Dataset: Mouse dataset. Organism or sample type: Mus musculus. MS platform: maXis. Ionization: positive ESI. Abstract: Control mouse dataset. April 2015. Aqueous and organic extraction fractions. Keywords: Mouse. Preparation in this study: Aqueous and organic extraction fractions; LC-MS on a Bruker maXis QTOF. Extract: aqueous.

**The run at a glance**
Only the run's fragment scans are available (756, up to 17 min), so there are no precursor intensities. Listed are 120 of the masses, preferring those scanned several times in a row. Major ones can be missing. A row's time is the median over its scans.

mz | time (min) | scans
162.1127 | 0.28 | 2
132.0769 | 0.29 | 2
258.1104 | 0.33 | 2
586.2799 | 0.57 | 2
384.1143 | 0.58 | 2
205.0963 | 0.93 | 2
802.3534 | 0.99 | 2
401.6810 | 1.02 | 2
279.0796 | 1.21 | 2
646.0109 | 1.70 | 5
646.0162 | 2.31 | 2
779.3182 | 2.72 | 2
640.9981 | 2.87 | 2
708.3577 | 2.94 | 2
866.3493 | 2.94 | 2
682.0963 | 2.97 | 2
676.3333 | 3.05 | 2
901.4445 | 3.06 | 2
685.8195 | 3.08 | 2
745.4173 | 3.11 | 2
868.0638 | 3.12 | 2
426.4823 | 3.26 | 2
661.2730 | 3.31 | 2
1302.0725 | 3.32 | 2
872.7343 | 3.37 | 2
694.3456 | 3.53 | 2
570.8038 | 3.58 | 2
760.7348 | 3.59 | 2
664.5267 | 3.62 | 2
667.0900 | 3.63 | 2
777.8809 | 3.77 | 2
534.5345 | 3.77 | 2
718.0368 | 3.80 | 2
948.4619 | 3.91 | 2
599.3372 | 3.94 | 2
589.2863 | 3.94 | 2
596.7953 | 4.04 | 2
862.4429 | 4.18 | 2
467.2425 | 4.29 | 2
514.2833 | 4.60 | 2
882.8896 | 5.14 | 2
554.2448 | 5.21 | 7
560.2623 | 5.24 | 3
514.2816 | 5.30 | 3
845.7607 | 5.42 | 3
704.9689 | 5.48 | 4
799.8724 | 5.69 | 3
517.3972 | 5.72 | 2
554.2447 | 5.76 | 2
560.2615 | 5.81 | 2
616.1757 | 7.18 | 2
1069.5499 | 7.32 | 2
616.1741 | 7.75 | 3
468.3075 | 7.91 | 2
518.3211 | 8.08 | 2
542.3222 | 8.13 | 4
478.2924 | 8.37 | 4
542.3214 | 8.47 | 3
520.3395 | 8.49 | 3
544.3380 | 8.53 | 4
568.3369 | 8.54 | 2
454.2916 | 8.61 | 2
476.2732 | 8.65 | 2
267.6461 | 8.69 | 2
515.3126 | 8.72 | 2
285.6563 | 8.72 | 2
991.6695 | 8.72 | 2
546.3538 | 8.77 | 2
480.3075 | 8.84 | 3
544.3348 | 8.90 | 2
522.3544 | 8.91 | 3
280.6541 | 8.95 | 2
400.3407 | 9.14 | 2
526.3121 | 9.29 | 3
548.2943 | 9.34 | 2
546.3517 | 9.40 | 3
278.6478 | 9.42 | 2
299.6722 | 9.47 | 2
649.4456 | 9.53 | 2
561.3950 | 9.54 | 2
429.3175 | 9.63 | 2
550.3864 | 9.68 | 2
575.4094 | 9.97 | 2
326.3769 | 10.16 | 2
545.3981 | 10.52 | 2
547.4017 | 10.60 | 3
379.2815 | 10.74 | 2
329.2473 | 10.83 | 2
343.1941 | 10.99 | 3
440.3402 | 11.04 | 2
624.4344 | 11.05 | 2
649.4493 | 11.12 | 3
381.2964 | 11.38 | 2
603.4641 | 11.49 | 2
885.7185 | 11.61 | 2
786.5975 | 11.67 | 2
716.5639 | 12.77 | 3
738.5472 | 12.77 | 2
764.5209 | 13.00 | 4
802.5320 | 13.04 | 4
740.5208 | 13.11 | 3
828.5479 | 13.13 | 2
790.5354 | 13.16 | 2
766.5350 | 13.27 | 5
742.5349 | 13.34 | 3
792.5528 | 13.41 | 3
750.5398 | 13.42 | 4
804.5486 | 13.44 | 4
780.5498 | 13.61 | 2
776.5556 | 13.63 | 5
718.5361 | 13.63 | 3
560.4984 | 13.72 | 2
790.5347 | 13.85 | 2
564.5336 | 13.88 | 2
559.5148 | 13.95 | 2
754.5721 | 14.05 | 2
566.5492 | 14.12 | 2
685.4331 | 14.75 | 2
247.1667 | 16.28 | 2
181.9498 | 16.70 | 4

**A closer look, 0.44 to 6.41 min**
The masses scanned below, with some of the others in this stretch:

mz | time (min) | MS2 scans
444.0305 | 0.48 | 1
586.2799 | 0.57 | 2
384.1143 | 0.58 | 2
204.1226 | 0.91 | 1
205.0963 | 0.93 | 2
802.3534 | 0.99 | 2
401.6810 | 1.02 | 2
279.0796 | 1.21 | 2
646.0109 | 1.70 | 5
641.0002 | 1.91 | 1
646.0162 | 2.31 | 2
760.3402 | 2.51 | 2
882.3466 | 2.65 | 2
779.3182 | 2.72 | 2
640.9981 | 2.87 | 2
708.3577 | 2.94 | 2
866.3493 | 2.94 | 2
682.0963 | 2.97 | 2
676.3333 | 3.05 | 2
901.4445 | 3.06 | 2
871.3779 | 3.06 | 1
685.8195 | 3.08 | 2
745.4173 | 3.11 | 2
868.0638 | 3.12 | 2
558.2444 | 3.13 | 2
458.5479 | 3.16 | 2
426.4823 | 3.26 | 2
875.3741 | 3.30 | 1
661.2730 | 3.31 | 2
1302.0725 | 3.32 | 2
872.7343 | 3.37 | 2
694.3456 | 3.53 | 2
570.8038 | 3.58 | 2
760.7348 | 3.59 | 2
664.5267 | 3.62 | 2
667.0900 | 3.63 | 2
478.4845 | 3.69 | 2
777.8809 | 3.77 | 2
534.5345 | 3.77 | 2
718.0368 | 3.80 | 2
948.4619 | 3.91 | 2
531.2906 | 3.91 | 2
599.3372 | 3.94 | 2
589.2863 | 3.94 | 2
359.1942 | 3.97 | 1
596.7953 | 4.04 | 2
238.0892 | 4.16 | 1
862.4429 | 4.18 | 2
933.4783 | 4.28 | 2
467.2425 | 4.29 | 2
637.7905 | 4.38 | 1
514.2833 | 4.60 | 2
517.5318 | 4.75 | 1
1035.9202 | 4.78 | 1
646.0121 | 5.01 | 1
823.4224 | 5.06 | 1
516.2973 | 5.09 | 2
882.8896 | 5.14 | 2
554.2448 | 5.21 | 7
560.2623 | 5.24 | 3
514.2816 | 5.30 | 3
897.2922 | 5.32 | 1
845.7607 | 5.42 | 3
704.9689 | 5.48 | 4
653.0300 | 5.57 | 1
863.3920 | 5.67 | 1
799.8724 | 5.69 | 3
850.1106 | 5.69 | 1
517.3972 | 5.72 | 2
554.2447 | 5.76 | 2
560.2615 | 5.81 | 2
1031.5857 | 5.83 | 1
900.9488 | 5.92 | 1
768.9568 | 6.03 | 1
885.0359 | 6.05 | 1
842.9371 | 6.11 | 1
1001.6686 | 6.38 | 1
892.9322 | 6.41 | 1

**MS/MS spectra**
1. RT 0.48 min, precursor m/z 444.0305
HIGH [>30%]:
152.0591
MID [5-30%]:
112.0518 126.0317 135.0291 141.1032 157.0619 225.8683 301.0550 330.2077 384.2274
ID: Tentatively Guanosine diphosphate, Nc1nc(=O)c2ncn(C3OC(COP(=O)(O)OP(=O)(O)O)C(O)C3O)c2[nH]1 or a related isomer (C10H15N5O11P2, [M+H]+). (p = 0.50).
Peaks:
126.0317: C2H9NO3P+
Chance of each structure for C10H15N5O11P2 [M+H]+:
0.38 Guanosine diphosphate, Nc1nc(=O)c2ncn(C3OC(COP(=O)(O)OP(=O)(O)O)C(O)C3O)c2[nH]1
0.10 Nc1nc2c(ncn2C2OC(CO)C(OP(=O)(O)OP(=O)(O)O)C2O)c(=O)[nH]1
0.07 Nc1nc2c(ncn2C2OC(CO)C(OP(=O)(O)O)C2OP(=O)(O)O)c(=O)[nH]1
0.05 Nc1nc2c(ncn2C2OC(COP(=O)(O)O)C(OP(=O)(O)O)C2O)c(=O)[nH]1
0.03 Nc1nc2c(ncn2C2OC(COP(=O)(O)O)C(O)C2OP(=O)(O)O)c(=O)[nH]1
0.37 something else

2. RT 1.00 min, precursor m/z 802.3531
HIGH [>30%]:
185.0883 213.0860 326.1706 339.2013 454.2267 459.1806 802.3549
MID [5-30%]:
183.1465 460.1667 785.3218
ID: Mass differences fit NH3 to 785.3218. Formula: undetermined. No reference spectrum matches.

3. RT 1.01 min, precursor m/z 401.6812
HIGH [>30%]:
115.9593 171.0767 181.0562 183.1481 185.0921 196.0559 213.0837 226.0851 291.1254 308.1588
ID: Formula: undetermined. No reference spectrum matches.

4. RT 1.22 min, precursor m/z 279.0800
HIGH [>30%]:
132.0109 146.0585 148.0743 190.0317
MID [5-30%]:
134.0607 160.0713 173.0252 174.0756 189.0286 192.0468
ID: C13H15N2O3S+; most likely C13H14N2O3S as [M+H]+. No structure assigned. (p = 0.76). Likely class: Carboxylic acids and derivatives.
Peaks:
132.0109: C4H6NO2S+
134.0607: C8H8NO+
146.0585: C9H8NO+
148.0743: C9H10NO+
173.0252: C7H9O3S+
189.0286: C9H5N2O3+ (C4H10S lost)
190.0317: C10H8NOS+ (C3H7NO2 lost)
192.0468: C10H10NOS+ (C3H5NO2 lost)
Chance of each structure for C13H14N2O3S [M+H]+:
0.44 O=C(O)C1CSC(Cc2c[nH]c3ccc(O)cc23)N1
0.56 something else

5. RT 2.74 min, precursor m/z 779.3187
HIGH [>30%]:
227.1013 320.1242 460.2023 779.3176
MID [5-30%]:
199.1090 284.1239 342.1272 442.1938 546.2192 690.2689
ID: Ion formula probably C33H47N8O14+. (p = 0.69).
Peaks:
199.1090: C12H13N3+•
227.1013: C10H15N2O4+
690.2689: C30H40N7O12+ (C3H7NO2 lost)
779.3176: precursor
Chance of each structure for C33H46N8O14 [M+H]+:
0.15 CC(NC(=O)C(CO)NC(=O)CNC(=O)C(CCC(=O)O)NC(=O)C1CCCN1C(=O)C(CC(=O)O)NC(=O)CNC(=O)C(N)Cc1ccccc1)C(=O)O (in silico)
0.85 something else

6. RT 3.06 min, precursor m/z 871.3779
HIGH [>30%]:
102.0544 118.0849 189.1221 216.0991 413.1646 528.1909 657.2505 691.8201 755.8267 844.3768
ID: By mass alone: 118.0849 C5H12NO2+, 102.0544 C4H8NO2+. Formula: undetermined. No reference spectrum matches.

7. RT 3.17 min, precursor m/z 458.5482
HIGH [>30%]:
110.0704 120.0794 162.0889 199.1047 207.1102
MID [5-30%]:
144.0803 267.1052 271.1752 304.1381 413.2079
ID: By mass alone: 144.0803 C10H10N+. Formula: undetermined. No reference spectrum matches.

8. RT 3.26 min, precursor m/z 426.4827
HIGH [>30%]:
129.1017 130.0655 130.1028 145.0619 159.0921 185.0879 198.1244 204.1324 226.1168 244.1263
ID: By mass alone: 130.0655 C9H8N+. Often a marker: 130.0655 (indole methylene); isomers are possible. Formula: undetermined. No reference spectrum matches.

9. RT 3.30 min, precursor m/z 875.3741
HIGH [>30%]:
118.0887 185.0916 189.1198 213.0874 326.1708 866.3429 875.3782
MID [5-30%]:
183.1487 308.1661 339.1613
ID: Formula: undetermined. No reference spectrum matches.

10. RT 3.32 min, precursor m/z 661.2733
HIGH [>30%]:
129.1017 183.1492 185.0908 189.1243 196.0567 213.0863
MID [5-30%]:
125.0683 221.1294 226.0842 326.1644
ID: Formula: undetermined. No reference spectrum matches.

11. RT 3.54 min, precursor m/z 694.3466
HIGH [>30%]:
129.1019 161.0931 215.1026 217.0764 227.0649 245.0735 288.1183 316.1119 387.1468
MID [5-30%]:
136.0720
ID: Formula: undetermined. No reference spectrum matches.

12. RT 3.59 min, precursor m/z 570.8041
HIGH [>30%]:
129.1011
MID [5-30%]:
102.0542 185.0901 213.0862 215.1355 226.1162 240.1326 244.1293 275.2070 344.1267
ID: By mass alone: 102.0542 C4H8NO2+. Formula: undetermined. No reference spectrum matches.

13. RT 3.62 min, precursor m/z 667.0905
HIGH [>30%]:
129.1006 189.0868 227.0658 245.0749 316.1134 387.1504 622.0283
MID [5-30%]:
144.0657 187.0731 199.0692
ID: By mass alone: 144.0657 C6H10NO3+. Formula: undetermined. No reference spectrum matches.

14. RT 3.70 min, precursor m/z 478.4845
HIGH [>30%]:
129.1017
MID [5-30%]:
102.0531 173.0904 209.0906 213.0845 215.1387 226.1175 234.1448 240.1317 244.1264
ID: Formula: undetermined. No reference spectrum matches.

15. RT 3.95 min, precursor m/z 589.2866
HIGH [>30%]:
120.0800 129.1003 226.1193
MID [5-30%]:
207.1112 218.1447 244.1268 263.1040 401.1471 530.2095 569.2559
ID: Mass differences fit C3H9N to 530.2095. By mass alone: 120.0800 C8H10N+. Often a marker: 120.0800 (phenylalanine immonium); isomers are possible. Formula: undetermined. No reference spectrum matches.

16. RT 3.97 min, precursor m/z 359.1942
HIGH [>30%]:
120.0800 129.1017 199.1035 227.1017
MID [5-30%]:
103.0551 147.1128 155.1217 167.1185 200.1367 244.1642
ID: By mass alone: 167.1185 C9H15N2O+, 120.0800 C8H10N+, 103.0551 C8H7+. Often a marker: 120.0800 (phenylalanine immonium); isomers are possible. Formula: undetermined. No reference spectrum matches.

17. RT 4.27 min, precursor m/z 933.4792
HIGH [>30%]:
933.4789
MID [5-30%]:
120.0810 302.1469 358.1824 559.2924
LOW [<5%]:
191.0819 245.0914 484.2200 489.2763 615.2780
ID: Ion formula probably C46H65N10O11+. Another ion of the same compound would help confirm this. (p = 0.63).
Peaks:
120.0810: C8H10N+
191.0819: C10H11N2O2+
245.0914: C13H13N2O3+
933.4789: precursor

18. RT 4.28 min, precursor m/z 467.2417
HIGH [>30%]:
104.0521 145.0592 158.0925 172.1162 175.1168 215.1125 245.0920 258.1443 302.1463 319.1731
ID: By mass alone: 145.0592 C5H9N2O3+. Formula: undetermined. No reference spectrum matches.

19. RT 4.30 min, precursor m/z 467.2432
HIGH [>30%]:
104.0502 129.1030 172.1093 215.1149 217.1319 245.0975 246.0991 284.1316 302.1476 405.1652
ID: By mass alone: 129.1030 C6H13N2O+, 104.0502 C7H6N+. Formula: undetermined. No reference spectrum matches.

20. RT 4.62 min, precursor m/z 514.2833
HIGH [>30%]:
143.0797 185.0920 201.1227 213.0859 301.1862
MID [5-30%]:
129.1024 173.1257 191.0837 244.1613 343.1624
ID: By mass alone: 129.1024 C6H13N2O+. Formula: undetermined. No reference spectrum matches.

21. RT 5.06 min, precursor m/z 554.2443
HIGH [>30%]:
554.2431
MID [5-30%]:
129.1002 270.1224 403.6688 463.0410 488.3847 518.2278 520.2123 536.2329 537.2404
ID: Mass differences fit H2O to 536.2329. Formula: undetermined. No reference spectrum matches.

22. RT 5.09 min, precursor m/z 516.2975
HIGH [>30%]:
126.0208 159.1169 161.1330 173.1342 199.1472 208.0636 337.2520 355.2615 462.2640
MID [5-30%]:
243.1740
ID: C26H46NO7S+; most likely C26H45NO7S as [M+H]+. No structure assigned. (p = 0.98).
Peaks:
126.0208: C2H8NO3S+
159.1169: C12H15+
161.1330: C12H17+
173.1342: C10H21S+
199.1472: C15H19+
208.0636: C7H14NO4S+
243.1740: C17H23O+
337.2520: C24H33O+
355.2615: C24H35O2+
462.2640: C26H40NO4S+ (3 H2O lost)

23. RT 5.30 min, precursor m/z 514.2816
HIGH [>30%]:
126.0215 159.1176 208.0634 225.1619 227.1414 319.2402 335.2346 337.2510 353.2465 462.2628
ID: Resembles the [M+H-H2O]+ spectrum of taurohyocholic acid (CC(CCC(=O)NCCS(=O)(=O)O)C1CCC2C3C(O)C(O)C4CC(O)CCC4(C)C3CCC12C, m/z 498.2884); the precursor differs by +O. Ion formula C26H44NO7S+. The formula is firmer than the structure.
Peaks:
126.0215: C2H8NO3S+
208.0634: C7H14NO4S+
225.1619: C17H21+
227.1414: C16H19O+
319.2402: C24H31+
335.2346: C24H31O+
337.2510: C24H33O+
353.2465: C24H33O2+

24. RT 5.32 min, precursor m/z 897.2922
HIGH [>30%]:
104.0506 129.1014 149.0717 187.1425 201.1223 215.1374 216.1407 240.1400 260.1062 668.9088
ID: Formula: undetermined. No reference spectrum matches.

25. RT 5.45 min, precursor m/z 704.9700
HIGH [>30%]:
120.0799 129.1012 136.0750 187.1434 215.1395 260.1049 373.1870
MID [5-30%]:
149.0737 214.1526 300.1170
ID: Best formula C18H21BrF2N4O16 as [M+K]+; not identified further.
Peaks:
120.0799: C8H10N+
129.1012: C6H13N2O+
136.0750: C8H10NO+
187.1434: C9H19N2O2+
215.1395: C10H19N2O3+

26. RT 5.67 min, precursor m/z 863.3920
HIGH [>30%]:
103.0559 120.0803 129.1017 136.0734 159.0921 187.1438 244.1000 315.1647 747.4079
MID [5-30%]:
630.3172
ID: By mass alone: 120.0803 C8H10N+. Often a marker: 120.0803 (phenylalanine immonium); isomers are possible. Formula: undetermined. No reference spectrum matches.

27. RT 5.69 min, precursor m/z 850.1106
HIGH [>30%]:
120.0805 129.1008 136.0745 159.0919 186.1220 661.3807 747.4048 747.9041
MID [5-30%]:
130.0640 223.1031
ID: By mass alone: 120.0805 C8H10N+. Often a marker: 120.0805 (phenylalanine immonium); isomers are possible. Formula: undetermined. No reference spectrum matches.

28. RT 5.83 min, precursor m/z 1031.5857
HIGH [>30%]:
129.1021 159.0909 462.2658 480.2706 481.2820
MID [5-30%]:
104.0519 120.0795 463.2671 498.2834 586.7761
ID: Ion formula probably C52H91N2O14S2+. (p = 0.89).
Peaks:
104.0519: C4H10NS+
120.0795: C8H10N+
129.1021: C6H13N2O+
159.0909: C10H11N2+

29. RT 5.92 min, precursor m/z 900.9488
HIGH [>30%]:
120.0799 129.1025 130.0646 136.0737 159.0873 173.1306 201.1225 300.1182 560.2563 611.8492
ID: By mass alone: 130.0646 C9H8N+, 129.1025 C6H13N2O+, 120.0799 C8H10N+. Often a marker: 130.0646 (indole methylene), 120.0799 (phenylalanine immonium); isomers are possible. Formula: undetermined. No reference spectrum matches.

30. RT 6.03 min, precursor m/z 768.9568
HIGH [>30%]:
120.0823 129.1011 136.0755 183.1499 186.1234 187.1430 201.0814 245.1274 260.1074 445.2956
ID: Formula: undetermined. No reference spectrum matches.

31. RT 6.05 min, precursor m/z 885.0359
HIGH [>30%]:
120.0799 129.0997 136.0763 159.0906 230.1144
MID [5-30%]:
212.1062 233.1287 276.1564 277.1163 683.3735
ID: By mass alone: 136.0763 C8H10NO+, 120.0799 C8H10N+. Often a marker: 136.0763 (tyrosine immonium), 120.0799 (phenylalanine immonium); isomers are possible. Formula: undetermined. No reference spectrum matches.

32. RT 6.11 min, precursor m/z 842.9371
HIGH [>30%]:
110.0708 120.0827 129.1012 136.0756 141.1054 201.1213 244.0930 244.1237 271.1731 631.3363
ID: Formula: undetermined. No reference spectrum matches.

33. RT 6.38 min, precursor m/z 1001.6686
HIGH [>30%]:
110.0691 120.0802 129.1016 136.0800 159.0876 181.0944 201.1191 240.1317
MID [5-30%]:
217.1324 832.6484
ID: By mass alone: 120.0802 C8H10N+. Often a marker: 120.0802 (phenylalanine immonium); isomers are possible. Formula: undetermined. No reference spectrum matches.

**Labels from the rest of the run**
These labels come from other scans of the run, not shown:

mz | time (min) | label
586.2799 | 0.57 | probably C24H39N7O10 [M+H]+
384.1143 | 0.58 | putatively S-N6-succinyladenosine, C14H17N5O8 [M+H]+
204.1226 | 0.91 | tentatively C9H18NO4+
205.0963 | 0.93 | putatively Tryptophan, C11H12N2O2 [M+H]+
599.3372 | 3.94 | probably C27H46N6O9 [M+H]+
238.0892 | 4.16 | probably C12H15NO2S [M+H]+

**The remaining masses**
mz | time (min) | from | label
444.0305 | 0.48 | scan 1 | tentatively Guanosine diphosphate or an isomer, C10H15N5O11P2 [M+H]+
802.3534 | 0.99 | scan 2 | unknown
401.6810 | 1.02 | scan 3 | unknown
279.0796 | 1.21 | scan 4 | probably C13H14N2O3S [M+H]+
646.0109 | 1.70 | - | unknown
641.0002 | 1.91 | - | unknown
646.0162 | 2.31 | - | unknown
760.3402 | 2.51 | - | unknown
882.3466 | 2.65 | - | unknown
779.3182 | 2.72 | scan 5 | tentatively C33H47N8O14+
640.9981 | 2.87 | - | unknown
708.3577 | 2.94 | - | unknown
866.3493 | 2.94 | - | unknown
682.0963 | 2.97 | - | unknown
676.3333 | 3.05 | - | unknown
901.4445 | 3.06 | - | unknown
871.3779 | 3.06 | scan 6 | unknown
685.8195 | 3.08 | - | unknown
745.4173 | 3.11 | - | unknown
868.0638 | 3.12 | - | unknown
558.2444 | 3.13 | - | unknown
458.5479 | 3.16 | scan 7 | unknown
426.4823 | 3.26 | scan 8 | unknown
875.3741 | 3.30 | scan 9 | unknown
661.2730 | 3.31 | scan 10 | unknown
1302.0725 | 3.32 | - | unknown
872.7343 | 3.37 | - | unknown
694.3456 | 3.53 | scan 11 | unknown
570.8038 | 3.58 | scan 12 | unknown
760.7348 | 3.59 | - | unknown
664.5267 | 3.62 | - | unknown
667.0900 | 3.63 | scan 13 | unknown
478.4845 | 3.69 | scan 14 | unknown
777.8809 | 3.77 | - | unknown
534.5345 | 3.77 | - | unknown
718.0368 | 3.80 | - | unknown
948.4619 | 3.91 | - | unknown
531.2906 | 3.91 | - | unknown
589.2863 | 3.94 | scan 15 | unknown
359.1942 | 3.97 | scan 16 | unknown
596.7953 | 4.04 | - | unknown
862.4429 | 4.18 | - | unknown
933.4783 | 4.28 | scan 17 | tentatively C46H65N10O11+
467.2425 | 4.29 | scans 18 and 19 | unknown
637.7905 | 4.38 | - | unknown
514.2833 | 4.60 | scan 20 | unknown
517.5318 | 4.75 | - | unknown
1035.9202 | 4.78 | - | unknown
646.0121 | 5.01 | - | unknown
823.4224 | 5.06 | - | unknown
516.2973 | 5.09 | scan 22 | probably C26H45NO7S [M+H]+
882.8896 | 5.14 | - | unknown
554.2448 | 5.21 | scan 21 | unknown
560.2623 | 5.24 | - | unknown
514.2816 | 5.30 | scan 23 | C26H44NO7S+
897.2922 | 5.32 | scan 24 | unknown
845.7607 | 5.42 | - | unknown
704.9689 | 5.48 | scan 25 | probably C18H21BrF2N4O16 [M+K]+
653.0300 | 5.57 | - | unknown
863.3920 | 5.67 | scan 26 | unknown
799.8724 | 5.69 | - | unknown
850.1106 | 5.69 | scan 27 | unknown
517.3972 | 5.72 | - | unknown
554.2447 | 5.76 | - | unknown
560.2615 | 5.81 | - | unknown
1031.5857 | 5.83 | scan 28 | tentatively C52H91N2O14S2+
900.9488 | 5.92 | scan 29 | unknown
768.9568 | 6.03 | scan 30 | unknown
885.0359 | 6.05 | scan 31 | unknown
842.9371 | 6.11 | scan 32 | unknown
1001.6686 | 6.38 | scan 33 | unknown
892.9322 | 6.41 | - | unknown